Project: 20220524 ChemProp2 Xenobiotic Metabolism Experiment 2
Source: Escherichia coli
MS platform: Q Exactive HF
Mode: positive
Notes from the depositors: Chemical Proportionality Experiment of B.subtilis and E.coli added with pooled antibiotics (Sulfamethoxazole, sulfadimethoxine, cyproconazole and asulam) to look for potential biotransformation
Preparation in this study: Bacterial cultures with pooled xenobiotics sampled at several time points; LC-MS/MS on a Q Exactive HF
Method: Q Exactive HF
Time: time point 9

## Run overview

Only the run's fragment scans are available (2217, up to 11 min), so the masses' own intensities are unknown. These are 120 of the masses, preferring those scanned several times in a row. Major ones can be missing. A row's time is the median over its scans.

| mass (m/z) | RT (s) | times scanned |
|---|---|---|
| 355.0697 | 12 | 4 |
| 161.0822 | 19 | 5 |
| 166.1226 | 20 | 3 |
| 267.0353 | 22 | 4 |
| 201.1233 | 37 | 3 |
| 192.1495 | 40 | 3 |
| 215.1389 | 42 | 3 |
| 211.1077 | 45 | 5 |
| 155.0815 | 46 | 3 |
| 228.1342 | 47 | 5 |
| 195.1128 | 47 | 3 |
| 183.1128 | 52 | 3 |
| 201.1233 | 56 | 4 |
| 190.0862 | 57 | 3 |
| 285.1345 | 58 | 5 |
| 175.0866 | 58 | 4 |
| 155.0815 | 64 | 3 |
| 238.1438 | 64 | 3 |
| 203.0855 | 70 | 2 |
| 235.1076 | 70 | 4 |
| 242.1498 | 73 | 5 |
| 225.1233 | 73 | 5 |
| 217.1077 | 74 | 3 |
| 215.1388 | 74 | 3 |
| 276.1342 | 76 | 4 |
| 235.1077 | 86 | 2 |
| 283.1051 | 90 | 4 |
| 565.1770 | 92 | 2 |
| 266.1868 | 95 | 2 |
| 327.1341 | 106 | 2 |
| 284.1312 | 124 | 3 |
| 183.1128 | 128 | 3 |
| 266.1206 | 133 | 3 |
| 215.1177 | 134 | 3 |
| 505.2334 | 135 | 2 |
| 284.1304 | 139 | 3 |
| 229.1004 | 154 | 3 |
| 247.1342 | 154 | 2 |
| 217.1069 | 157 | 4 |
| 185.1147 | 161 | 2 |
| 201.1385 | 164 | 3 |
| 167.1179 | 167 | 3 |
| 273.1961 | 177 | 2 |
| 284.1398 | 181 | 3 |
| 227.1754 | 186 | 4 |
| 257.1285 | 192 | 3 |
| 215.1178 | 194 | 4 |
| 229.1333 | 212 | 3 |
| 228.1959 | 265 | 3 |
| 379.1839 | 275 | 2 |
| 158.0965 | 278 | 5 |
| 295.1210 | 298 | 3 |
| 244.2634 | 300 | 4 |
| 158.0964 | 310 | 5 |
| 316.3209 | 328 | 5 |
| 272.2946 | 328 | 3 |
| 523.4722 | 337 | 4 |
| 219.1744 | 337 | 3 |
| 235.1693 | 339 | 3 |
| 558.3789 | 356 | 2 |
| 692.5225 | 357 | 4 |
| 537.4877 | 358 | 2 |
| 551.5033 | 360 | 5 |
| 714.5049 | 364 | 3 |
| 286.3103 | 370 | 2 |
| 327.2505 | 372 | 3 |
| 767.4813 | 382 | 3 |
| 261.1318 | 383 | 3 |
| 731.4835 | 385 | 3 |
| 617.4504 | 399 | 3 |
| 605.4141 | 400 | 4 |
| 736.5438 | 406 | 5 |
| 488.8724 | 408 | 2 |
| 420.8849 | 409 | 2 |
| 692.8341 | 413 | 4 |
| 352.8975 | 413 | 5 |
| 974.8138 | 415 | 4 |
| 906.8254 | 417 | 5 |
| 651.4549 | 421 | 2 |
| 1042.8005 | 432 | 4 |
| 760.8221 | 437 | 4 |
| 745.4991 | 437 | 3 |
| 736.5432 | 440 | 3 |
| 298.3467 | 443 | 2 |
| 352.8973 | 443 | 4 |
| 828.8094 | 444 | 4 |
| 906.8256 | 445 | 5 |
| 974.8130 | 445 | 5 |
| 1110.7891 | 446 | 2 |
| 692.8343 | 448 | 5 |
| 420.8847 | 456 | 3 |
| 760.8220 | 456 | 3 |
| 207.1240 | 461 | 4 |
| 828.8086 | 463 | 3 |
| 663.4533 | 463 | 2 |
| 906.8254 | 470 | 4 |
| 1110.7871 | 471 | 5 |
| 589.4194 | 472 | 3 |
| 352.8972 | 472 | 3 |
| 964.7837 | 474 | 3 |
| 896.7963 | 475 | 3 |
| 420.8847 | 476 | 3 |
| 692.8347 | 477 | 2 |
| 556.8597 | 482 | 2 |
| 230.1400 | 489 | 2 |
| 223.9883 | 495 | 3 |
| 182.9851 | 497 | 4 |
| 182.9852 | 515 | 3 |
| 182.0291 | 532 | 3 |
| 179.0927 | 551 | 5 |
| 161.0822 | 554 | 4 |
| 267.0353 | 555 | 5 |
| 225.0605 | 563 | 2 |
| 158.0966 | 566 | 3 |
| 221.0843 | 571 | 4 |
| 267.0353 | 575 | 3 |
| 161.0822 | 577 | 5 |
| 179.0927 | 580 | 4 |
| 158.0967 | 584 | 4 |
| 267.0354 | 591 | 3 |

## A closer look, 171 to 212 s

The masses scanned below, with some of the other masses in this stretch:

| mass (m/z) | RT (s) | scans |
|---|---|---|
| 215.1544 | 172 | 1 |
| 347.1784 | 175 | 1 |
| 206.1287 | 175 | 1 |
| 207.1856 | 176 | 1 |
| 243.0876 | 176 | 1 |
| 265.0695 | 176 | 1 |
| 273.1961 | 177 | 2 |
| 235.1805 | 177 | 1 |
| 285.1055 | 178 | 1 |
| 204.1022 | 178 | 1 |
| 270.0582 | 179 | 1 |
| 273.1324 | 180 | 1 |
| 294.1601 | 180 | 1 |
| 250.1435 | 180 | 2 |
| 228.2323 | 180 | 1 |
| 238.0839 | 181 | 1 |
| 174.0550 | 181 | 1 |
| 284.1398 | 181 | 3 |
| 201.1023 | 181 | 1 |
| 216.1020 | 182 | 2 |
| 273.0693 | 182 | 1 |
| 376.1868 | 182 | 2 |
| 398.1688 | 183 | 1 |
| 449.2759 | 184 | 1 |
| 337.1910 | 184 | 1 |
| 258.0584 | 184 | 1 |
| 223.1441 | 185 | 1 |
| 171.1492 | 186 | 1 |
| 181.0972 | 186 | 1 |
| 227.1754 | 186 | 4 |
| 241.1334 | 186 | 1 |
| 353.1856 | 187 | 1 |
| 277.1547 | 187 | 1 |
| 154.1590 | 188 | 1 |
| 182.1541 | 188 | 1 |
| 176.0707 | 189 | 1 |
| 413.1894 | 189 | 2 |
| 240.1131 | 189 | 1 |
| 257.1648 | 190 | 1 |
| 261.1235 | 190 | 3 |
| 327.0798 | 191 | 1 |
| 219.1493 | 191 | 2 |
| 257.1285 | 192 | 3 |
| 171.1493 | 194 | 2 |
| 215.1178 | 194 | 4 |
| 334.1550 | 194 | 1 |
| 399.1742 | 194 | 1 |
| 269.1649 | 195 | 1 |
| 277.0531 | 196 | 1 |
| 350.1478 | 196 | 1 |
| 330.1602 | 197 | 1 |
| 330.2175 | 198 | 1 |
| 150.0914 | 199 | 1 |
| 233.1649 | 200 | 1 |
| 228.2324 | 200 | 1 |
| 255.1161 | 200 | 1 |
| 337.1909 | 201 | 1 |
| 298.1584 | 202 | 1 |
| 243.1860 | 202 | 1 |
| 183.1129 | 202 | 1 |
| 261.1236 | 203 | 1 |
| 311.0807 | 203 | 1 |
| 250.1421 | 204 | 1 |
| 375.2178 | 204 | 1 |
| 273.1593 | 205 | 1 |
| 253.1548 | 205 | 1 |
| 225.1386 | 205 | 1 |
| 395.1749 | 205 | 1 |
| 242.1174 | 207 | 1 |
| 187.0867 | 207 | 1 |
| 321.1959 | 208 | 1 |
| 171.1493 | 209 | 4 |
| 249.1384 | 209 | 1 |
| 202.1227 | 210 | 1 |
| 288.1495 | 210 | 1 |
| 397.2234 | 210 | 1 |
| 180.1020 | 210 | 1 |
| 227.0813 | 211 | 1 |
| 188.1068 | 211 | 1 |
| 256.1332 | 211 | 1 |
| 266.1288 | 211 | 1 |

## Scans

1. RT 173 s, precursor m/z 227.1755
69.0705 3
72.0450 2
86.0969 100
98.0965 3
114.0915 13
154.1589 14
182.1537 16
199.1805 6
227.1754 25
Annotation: The ion is C12H23N2O2+. Estimated probability 1.00. Class: Carboxylic acids and derivatives.
Peaks: 86.0969 C5H12N+; 114.0915 C6H12NO+; 154.1589 C10H20N+ loss of C2H3NO2; 182.1537 C11H20NO+ loss of CH3NO; 199.1805 C11H23N2O+ loss of CO; 227.1754 precursor

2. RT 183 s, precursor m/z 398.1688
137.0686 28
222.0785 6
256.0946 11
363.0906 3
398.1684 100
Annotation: Best ion formula, uncertain: C19H25N3NaO5+. Estimated probability 0.64.
Peaks: 137.0686 C5H10N2NaO+; 256.0946 C13H15NNaO3+; 398.1684 precursor

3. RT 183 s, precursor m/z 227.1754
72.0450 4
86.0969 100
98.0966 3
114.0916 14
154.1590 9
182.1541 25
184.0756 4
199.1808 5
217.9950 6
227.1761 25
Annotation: The ion is C12H23N2O2+. Estimated probability 1.00. Class: Carboxylic acids and derivatives.
Peaks: 72.0450 C3H6NO+; 86.0969 C5H12N+; 114.0916 C6H12NO+; 154.1590 C10H20N+ loss of C2H3NO2; 182.1541 C11H20NO+ loss of CH3NO; 199.1808 C11H23N2O+ loss of CO; 227.1761 precursor

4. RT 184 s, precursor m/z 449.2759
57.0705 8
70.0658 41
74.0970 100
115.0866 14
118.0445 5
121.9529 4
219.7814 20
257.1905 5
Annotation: By mass alone: 115.0866 C5H11N2O+, 74.0970 C4H12N+. Formula: undetermined. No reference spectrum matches.

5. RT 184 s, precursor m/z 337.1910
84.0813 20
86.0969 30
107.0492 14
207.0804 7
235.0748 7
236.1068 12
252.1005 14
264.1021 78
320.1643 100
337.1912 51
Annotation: The ion is C21H25N2O2+. Estimated probability 0.99.
Peaks: 84.0813 C5H10N+; 86.0969 C5H12N+; 107.0492 C7H7O+; 207.0804 C15H11O+; 235.0748 C16H11O2+; 236.1068 C16H14NO+; 264.1021 C17H14NO2+ loss of C4H11N; 320.1643 C21H22NO2+ loss of NH3; 337.1912 precursor

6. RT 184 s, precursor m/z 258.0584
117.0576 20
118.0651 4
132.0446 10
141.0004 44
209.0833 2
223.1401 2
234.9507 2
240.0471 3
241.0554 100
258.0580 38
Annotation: C14H12NO2S+; most likely C14H11NO2S as [M+H]+. No structure assigned. Estimated probability 0.93. Class: Indoles and derivatives.
Ranked candidates for C14H11NO2S [M+H]+: O=S(c1ccc(O)cc1)c1c[nH]c2ccccc12 (in silico) 21%; something else 79%
Peaks: 117.0576 C8H7N+•; 132.0446 C8H6NO+; 141.0004 C6H5O2S+; 241.0554 C14H11NOS+•; 258.0580 precursor

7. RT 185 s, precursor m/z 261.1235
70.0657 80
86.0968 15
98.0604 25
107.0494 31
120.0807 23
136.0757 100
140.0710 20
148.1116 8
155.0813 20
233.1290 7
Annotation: [M+H]+ of cyclo(tyrosyl-prolyl) (C14H16N2O3); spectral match. c1(CC2N=C(O)C3CCCN3C2=O)ccc(O)cc1. Belongs to Carboxylic acids and derivatives.
Peaks: 70.0657 C4H8N+ pyrrolinium (proline/pyrrolidine immonium); 98.0604 C5H8NO+; 107.0494 C7H7O+ hydroxybenzyl; 136.0757 C8H10NO+ tyrosine immonium; 155.0813 C7H11N2O2+; 233.1290 C13H17N2O2+ loss of CO

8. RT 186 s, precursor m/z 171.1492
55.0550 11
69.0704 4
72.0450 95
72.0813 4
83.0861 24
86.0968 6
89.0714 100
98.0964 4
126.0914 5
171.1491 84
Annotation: C9H19N2O+; most likely C9H18N2O as [M+H]+. No structure assigned. Estimated probability 0.94.
Ranked candidates for C9H18N2O [M+H]+: 3-Cyclohexyl-1,1-dimethylurea, CN(C)C(=O)NC1CCCCC1 38%; something else 62%
Peaks: 55.0550 C4H7+; 69.0704 C5H9+; 72.0450 C3H6NO+ loss of C6H13N; 72.0813 C4H10N+ loss of C5H9NO; 83.0861 C6H11+ loss of C3H8N2O; 86.0968 C5H12N+ loss of C4H7NO; 89.0714 C3H9N2O+ loss of C6H10; 98.0964 C6H12N+ loss of C3H7NO; 126.0914 C7H12NO+ loss of C2H7N; 171.1491 precursor

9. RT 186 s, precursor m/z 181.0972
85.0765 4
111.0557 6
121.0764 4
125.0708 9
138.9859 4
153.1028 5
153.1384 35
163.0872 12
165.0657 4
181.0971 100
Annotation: The ion is C9H13N2O2+. Estimated probability 0.99.
Peaks: 85.0765 C4H9N2+ loss of C5H4O2; 111.0557 C5H7N2O+ loss of C4H6O; 121.0764 C7H9N2+ loss of C2H4O2; 125.0708 C6H9N2O+ loss of C3H4O; 153.1028 C8H13N2O+ loss of CO; 163.0872 C9H11N2O+ loss of H2O; 165.0657 C8H9N2O2+ loss of CH4; 181.0971 precursor

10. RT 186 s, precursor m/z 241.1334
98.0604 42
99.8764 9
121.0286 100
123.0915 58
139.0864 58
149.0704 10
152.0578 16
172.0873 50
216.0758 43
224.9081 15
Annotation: Best ion formula, uncertain: C15H17N2O+.

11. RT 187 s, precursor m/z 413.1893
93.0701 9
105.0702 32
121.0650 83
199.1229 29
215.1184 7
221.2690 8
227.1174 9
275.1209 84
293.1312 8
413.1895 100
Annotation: Best ion formula, uncertain: C23H29N2O3S+. Estimated probability 0.79.
Peaks: 93.0701 C7H9+; 105.0702 C8H9+; 121.0650 C8H9O+; 199.1229 C13H15N2+; 215.1184 C13H15N2O+; 227.1174 C14H15N2O+; 275.1209 C15H19N2OS+; 293.1312 C15H21N2O2S+; 413.1895 precursor

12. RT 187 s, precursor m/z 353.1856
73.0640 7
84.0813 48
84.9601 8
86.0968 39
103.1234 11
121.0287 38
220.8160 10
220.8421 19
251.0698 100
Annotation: Best ion formula, uncertain: C21H25N2O3+. Estimated probability 0.80.
Peaks: 73.0640 C4H9O+; 84.0813 C5H10N+; 86.0968 C5H12N+; 103.1234 C5H15N2+; 121.0287 C7H5O2+; 251.0698 C16H11O3+

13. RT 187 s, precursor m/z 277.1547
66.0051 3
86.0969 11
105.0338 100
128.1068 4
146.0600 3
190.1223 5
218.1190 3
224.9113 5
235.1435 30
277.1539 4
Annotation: Best ion formula, uncertain: C15H21N2O3+. Estimated probability 0.74.
Peaks: 86.0969 C5H12N+; 105.0338 C7H5O+; 190.1223 C12H16NO+ loss of C3H5NO2; 235.1435 C13H19N2O2+ loss of C2H2O; 277.1539 precursor

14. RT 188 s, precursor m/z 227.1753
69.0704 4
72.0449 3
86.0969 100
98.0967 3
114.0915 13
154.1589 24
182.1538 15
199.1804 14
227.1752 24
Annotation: The ion is C12H23N2O2+. Estimated probability 1.00. Class: Carboxylic acids and derivatives.
Peaks: 69.0704 C5H9+; 86.0969 C5H12N+; 114.0915 C6H12NO+; 154.1589 C10H20N+ loss of C2H3NO2; 182.1538 C11H20NO+ loss of CH3NO; 199.1804 C11H23N2O+ loss of CO; 227.1752 precursor

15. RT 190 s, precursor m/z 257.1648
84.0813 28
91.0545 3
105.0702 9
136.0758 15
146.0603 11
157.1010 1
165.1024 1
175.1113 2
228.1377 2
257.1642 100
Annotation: C16H21N2O+; most likely C16H20N2O as [M+H]+. No structure assigned. Estimated probability 0.74.
Peaks: 84.0813 C5H10N+; 91.0545 C7H7+; 105.0702 C8H9+; 136.0758 C8H10NO+; 146.0603 C9H8NO+; 157.1010 C12H13+; 165.1024 C9H13N2O+ loss of C7H8; 175.1113 C12H15O+ loss of C4H6N2; 228.1377 C15H18NO+ loss of CH3N; 257.1642 precursor

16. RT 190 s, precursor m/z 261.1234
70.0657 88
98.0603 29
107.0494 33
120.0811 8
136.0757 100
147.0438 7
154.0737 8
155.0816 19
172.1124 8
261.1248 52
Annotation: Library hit: cyclo(tyrosyl-prolyl); C14H16N2O3; [M+H]+; O=C1C(Cc2ccc(O)cc2)N=C(O)C2CCCN12.
Peaks: 70.0657 C4H8N+ pyrrolinium (proline/pyrrolidine immonium); 98.0603 C5H8NO+; 107.0494 C7H7O+ hydroxybenzyl; 136.0757 C8H10NO+ tyrosine immonium; 147.0438 C9H7O2+; 155.0816 C7H11N2O2+; 261.1248 precursor

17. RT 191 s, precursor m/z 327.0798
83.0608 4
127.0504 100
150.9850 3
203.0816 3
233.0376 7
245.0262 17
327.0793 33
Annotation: Ion C17H15N2O3S+; neutral C17H14N2O3S, RDBE 12; structure open.
Peaks: 127.0504 C5H7N2O2+; 233.0376 C11H9N2O2S+ loss of C6H6O; 245.0262 C13H9O3S+ loss of C4H6N2; 327.0793 precursor

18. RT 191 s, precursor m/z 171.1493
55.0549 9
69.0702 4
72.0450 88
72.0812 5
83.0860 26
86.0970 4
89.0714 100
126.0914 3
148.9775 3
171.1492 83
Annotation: C9H19N2O+; most likely C9H18N2O as [M+H]+. No structure assigned. Estimated probability 0.94.
Ranked candidates for C9H18N2O [M+H]+: 3-Cyclohexyl-1,1-dimethylurea, CN(C)C(=O)NC1CCCCC1 38%; something else 62%
Peaks: 55.0549 C4H7+; 69.0702 C5H9+; 72.0450 C3H6NO+ loss of C6H13N; 72.0812 C4H10N+ loss of C5H9NO; 83.0860 C6H11+ loss of C3H8N2O; 89.0714 C3H9N2O+ loss of C6H10; 171.1492 precursor

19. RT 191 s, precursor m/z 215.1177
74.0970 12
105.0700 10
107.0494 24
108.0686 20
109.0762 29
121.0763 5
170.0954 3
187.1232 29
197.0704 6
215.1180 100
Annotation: C13H15N2O+; most likely C13H14N2O as [M+H]+. No structure assigned. Estimated probability 0.92.
Ranked candidates for C13H14N2O [M+H]+: 2-[(4-aminoanilino)methyl]phenol, Nc1ccc(NCc2ccccc2O)cc1 21%; 4-[(4-aminoanilino)methyl]phenol, Nc1ccc(NCc2ccc(O)cc2)cc1 4%; something else 75%
Peaks: 105.0700 C8H9+; 107.0494 C7H7O+; 108.0686 C6H8N2+•; 109.0762 C6H9N2+; 121.0763 C7H9N2+ loss of C6H6O; 187.1232 C12H15N2+ loss of CO; 215.1180 precursor

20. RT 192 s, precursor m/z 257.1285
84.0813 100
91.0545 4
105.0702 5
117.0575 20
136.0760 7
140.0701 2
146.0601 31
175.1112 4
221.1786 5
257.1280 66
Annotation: The ion is C15H17N2O2+. Estimated probability 0.99.
Peaks: 84.0813 C5H10N+; 91.0545 C7H7+; 105.0702 C8H9+; 117.0575 C8H7N+•; 136.0760 C8H10NO+; 146.0601 C9H8NO+; 257.1280 precursor

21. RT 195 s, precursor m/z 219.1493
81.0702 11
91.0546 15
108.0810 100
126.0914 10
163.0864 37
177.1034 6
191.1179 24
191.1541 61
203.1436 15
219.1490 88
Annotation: The ion is C13H19N2O+. Estimated probability 0.99.
Peaks: 81.0702 C6H9+; 91.0546 C7H7+; 108.0810 C7H10N+; 126.0914 C7H12NO+ loss of C6H7N; 163.0864 C9H11N2O+ loss of C4H8; 177.1034 C10H13N2O+ loss of C3H6; 191.1179 C11H15N2O+ loss of C2H4; 191.1541 C12H19N2+ loss of CO; 219.1490 precursor

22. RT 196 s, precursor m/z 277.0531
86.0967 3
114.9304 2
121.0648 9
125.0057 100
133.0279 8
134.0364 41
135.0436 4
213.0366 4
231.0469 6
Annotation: C14H13O4S+; most likely C14H12O4S as [M+H]+. No structure assigned. Estimated probability 0.73.
Peaks: 121.0648 C8H9O+; 125.0057 C6H5OS+; 133.0279 C8H5O2+; 134.0364 C8H6O2+•; 213.0366 C13H9OS+ loss of CH2O2 + H2O; 231.0469 C13H11O2S+ loss of CH2O2

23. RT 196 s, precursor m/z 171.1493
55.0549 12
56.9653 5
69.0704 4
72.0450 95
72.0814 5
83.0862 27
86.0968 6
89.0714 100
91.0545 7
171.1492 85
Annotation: C9H19N2O+; most likely C9H18N2O as [M+H]+. No structure assigned. Estimated probability 0.94.
Ranked candidates for C9H18N2O [M+H]+: 3-Cyclohexyl-1,1-dimethylurea, CN(C)C(=O)NC1CCCCC1 38%; something else 62%
Peaks: 55.0549 C4H7+; 72.0450 C3H6NO+ loss of C6H13N; 72.0814 C4H10N+ loss of C5H9NO; 83.0862 C6H11+ loss of C3H8N2O; 86.0968 C5H12N+ loss of C4H7NO; 89.0714 C3H9N2O+ loss of C6H10; 91.0545 C7H7+; 171.1492 precursor

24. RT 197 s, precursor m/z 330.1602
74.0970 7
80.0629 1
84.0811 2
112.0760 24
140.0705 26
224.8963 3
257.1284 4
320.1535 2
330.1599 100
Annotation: By mass alone: 112.0760 C6H10NO+, 84.0811 C5H10N+, 74.0970 C4H12N+. Ranked ion formulas (unconfirmed): C18H21FN3O2+, score 0.15. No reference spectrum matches.

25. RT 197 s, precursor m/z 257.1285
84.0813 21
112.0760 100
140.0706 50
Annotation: The ion is C15H17N2O2+. Estimated probability 1.00.
Peaks: 84.0813 C5H10N+; 112.0760 C6H10NO+; 140.0706 C7H10NO2+

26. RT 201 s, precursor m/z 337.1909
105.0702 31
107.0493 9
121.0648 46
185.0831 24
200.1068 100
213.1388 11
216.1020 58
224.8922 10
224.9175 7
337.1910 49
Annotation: The ion is C21H25N2O2+. Estimated probability 1.00.
Peaks: 105.0702 C8H9+; 107.0493 C7H7O+; 121.0648 C8H9O+; 185.0831 C12H11NO+•; 200.1068 C13H14NO+; 213.1388 C14H17N2+; 216.1020 C13H14NO2+; 337.1910 precursor

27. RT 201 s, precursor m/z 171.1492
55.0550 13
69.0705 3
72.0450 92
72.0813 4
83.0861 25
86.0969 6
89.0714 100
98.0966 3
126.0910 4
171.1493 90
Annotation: C9H19N2O+; most likely C9H18N2O as [M+H]+. No structure assigned. Estimated probability 0.94.
Ranked candidates for C9H18N2O [M+H]+: 3-Cyclohexyl-1,1-dimethylurea, CN(C)C(=O)NC1CCCCC1 38%; something else 62%
Peaks: 55.0550 C4H7+; 72.0450 C3H6NO+ loss of C6H13N; 72.0813 C4H10N+ loss of C5H9NO; 83.0861 C6H11+ loss of C3H8N2O; 86.0969 C5H12N+ loss of C4H7NO; 89.0714 C3H9N2O+ loss of C6H10; 171.1493 precursor

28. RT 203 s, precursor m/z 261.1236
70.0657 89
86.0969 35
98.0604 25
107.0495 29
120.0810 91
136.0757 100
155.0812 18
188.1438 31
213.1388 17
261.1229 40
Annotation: Level 3: C14H16N2O3 | [M+H]+ | cyclo(tyrosyl-prolyl) or isomer | O=C1C(Cc2ccc(O)cc2)N=C(O)C2CCCN12. Class: Organic acids and derivatives / Carboxylic acids and derivatives.
Peaks: 70.0657 C4H8N+; 98.0604 C5H8NO+; 107.0495 C7H7O+; 136.0757 C8H10NO+; 155.0812 C7H11N2O2+; 261.1229 precursor

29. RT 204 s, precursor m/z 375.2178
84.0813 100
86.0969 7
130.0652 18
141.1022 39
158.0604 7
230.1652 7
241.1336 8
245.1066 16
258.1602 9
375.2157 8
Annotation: C23H27N4O+; most likely C23H26N4O as [M+H]+. No structure assigned. Estimated probability 0.97.
Ranked candidates for C23H26N4O [M+H]+: NCCCCCNC(=O)C(c1c[nH]c2ccccc12)c1c[nH]c2ccccc12 (in silico) 12%; something else 88%
Peaks: 84.0813 C5H10N+; 86.0969 C5H12N+; 130.0652 C9H8N+; 141.1022 C7H13N2O+; 158.0604 C10H8NO+; 230.1652 C14H20N3+; 241.1336 C15H17N2O+; 245.1066 C17H13N2+; 258.1602 C15H20N3O+; 375.2157 precursor

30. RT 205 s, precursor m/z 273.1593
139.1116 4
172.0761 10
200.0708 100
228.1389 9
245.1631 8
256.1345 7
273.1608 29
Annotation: Best ion formula, uncertain: C16H21N2O2+. Estimated probability 0.71.
Peaks: 172.0761 C11H10NO+; 200.0708 C12H10NO2+ loss of C4H11N; 228.1389 C15H18NO+ loss of CH3NO; 273.1608 precursor

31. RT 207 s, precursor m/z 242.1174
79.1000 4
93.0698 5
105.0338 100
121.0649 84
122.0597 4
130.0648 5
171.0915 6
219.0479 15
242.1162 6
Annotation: The ion is C15H16NO2+. Estimated probability 1.00.
Peaks: 93.0698 C7H9+; 105.0338 C7H5O+; 121.0649 C8H9O+; 122.0597 C7H8NO+; 130.0648 C9H8N+; 242.1162 precursor

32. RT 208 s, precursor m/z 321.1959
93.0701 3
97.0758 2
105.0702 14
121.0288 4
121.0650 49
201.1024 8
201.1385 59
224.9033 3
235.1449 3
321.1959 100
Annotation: The ion is C21H25N2O+. Estimated probability 0.99.
Peaks: 93.0701 C7H9+; 105.0702 C8H9+; 121.0650 C8H9O+; 201.1024 C12H13N2O+; 201.1385 C13H17N2+; 321.1959 precursor

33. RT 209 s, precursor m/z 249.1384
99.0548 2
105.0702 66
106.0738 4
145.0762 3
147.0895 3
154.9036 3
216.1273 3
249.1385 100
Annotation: The ion is C17H17N2+. Estimated probability 1.00.
Peaks: 105.0702 C8H9+; 145.0762 C9H9N2+; 249.1385 precursor

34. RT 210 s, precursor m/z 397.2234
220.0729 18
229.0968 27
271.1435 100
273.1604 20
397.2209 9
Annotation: C22H29N4O3+; most likely C22H28N4O3 as [M+H]+. No structure assigned. Estimated probability 0.76.
Peaks: 229.0968 C13H13N2O2+; 271.1435 C16H19N2O2+; 273.1604 C16H21N2O2+; 397.2209 precursor

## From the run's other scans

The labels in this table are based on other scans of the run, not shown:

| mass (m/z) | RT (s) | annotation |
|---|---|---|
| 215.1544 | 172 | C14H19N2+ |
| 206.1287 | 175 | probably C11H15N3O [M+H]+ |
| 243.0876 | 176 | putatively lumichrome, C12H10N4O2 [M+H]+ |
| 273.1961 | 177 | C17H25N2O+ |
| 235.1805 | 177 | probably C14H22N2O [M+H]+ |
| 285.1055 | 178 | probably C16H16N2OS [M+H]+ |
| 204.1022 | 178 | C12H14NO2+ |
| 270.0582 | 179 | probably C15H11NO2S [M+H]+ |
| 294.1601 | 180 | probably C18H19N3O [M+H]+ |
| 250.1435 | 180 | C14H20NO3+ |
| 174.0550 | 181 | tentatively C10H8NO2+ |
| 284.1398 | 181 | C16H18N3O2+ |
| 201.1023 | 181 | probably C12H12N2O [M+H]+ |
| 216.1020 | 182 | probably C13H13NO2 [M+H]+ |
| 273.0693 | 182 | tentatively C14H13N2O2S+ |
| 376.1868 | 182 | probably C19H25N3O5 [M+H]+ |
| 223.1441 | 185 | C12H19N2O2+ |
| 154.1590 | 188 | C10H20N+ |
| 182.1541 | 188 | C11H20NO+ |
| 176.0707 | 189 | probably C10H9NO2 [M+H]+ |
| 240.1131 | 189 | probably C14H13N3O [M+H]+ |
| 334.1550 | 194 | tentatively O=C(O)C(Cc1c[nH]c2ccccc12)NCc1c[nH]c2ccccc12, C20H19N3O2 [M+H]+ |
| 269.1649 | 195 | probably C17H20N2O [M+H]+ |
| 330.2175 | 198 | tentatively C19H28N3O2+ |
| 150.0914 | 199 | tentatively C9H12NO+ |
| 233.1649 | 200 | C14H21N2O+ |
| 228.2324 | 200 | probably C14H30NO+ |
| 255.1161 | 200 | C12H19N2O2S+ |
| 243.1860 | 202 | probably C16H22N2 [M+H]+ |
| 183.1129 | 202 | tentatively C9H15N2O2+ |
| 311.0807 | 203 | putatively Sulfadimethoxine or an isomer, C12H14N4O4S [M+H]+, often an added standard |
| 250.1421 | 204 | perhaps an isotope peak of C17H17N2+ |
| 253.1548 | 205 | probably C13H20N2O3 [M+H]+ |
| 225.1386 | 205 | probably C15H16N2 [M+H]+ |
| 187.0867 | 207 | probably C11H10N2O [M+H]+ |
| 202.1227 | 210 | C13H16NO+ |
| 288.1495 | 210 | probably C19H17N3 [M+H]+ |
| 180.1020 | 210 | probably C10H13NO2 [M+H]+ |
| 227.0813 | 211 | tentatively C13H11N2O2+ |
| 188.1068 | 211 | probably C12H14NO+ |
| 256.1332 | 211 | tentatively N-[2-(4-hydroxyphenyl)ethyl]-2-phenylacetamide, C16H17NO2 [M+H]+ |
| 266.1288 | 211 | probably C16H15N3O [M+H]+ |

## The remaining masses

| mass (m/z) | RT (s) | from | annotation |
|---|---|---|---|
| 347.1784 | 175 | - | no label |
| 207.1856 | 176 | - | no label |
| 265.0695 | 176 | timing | probably [M+Na]+ of the molecule that gives 243.0876 (putatively lumichrome) |
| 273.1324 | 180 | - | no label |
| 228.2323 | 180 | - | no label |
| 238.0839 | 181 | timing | probably [M+Na]+ of the molecule that gives 216.1020 (C13H13NO2) |
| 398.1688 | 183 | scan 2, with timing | probably [M+Na]+ of the molecule that gives 376.1868 (C19H25N3O5) |
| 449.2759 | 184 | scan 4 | no label |
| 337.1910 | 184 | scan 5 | C21H25N2O2+ |
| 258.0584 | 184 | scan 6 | probably C14H11NO2S [M+H]+ |
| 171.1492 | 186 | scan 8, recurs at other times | probably C9H18N2O [M+H]+ (perhaps background, or a peak's tail) |
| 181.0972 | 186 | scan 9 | C9H13N2O2+ |
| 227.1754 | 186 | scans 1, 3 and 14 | C12H23N2O2+ |
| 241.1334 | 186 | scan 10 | tentatively C15H17N2O+ |
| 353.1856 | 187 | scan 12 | tentatively C21H25N2O3+ |
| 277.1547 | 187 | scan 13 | tentatively C15H21N2O3+ |
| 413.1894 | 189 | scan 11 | tentatively C23H29N2O3S+ |
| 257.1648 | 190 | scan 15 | probably C16H20N2O [M+H]+ |
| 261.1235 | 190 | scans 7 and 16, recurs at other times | putatively cyclo(tyrosyl-prolyl), C14H16N2O3 [M+H]+ (perhaps background, or a peak's tail) |
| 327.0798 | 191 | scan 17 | C17H15N2O3S+ |
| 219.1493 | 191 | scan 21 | C13H19N2O+ |
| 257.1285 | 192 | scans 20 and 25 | C15H17N2O2+ |
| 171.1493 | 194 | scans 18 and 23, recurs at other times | probably C9H18N2O [M+H]+ (perhaps background, or a peak's tail) |
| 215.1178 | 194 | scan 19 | probably C13H14N2O [M+H]+ |
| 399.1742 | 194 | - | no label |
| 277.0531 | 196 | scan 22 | probably C14H12O4S [M+H]+ |
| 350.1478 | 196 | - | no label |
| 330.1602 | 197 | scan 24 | no label |
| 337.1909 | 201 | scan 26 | C21H25N2O2+ |
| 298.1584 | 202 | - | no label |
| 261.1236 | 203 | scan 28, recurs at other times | tentatively cyclo(tyrosyl-prolyl) or an isomer, C14H16N2O3 [M+H]+ (perhaps background, or a peak's tail) |
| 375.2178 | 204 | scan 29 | probably C23H26N4O [M+H]+ |
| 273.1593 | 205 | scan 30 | tentatively C16H21N2O2+ |
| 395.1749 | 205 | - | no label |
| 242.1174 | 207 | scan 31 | C15H16NO2+ |
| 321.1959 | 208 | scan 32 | C21H25N2O+ |
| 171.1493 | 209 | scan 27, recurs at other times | probably C9H18N2O [M+H]+ (perhaps background, or a peak's tail) |
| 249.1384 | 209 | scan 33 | C17H17N2+ |
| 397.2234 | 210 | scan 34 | probably C22H28N4O3 [M+H]+ |

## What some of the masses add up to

- At 176 s, 2 masses probably come from one molecule, putatively lumichrome (C12H10N4O2): 243.0876 [M+H]+ and 265.0695 [M+Na]+.
- At 182 s, 2 masses probably come from one molecule, C13H13NO2: 216.1020 [M+H]+ and 238.0839 [M+Na]+.
- At 182 s, 2 masses probably come from one molecule, C19H25N3O5: 376.1868 [M+H]+ and 398.1688 [M+Na]+.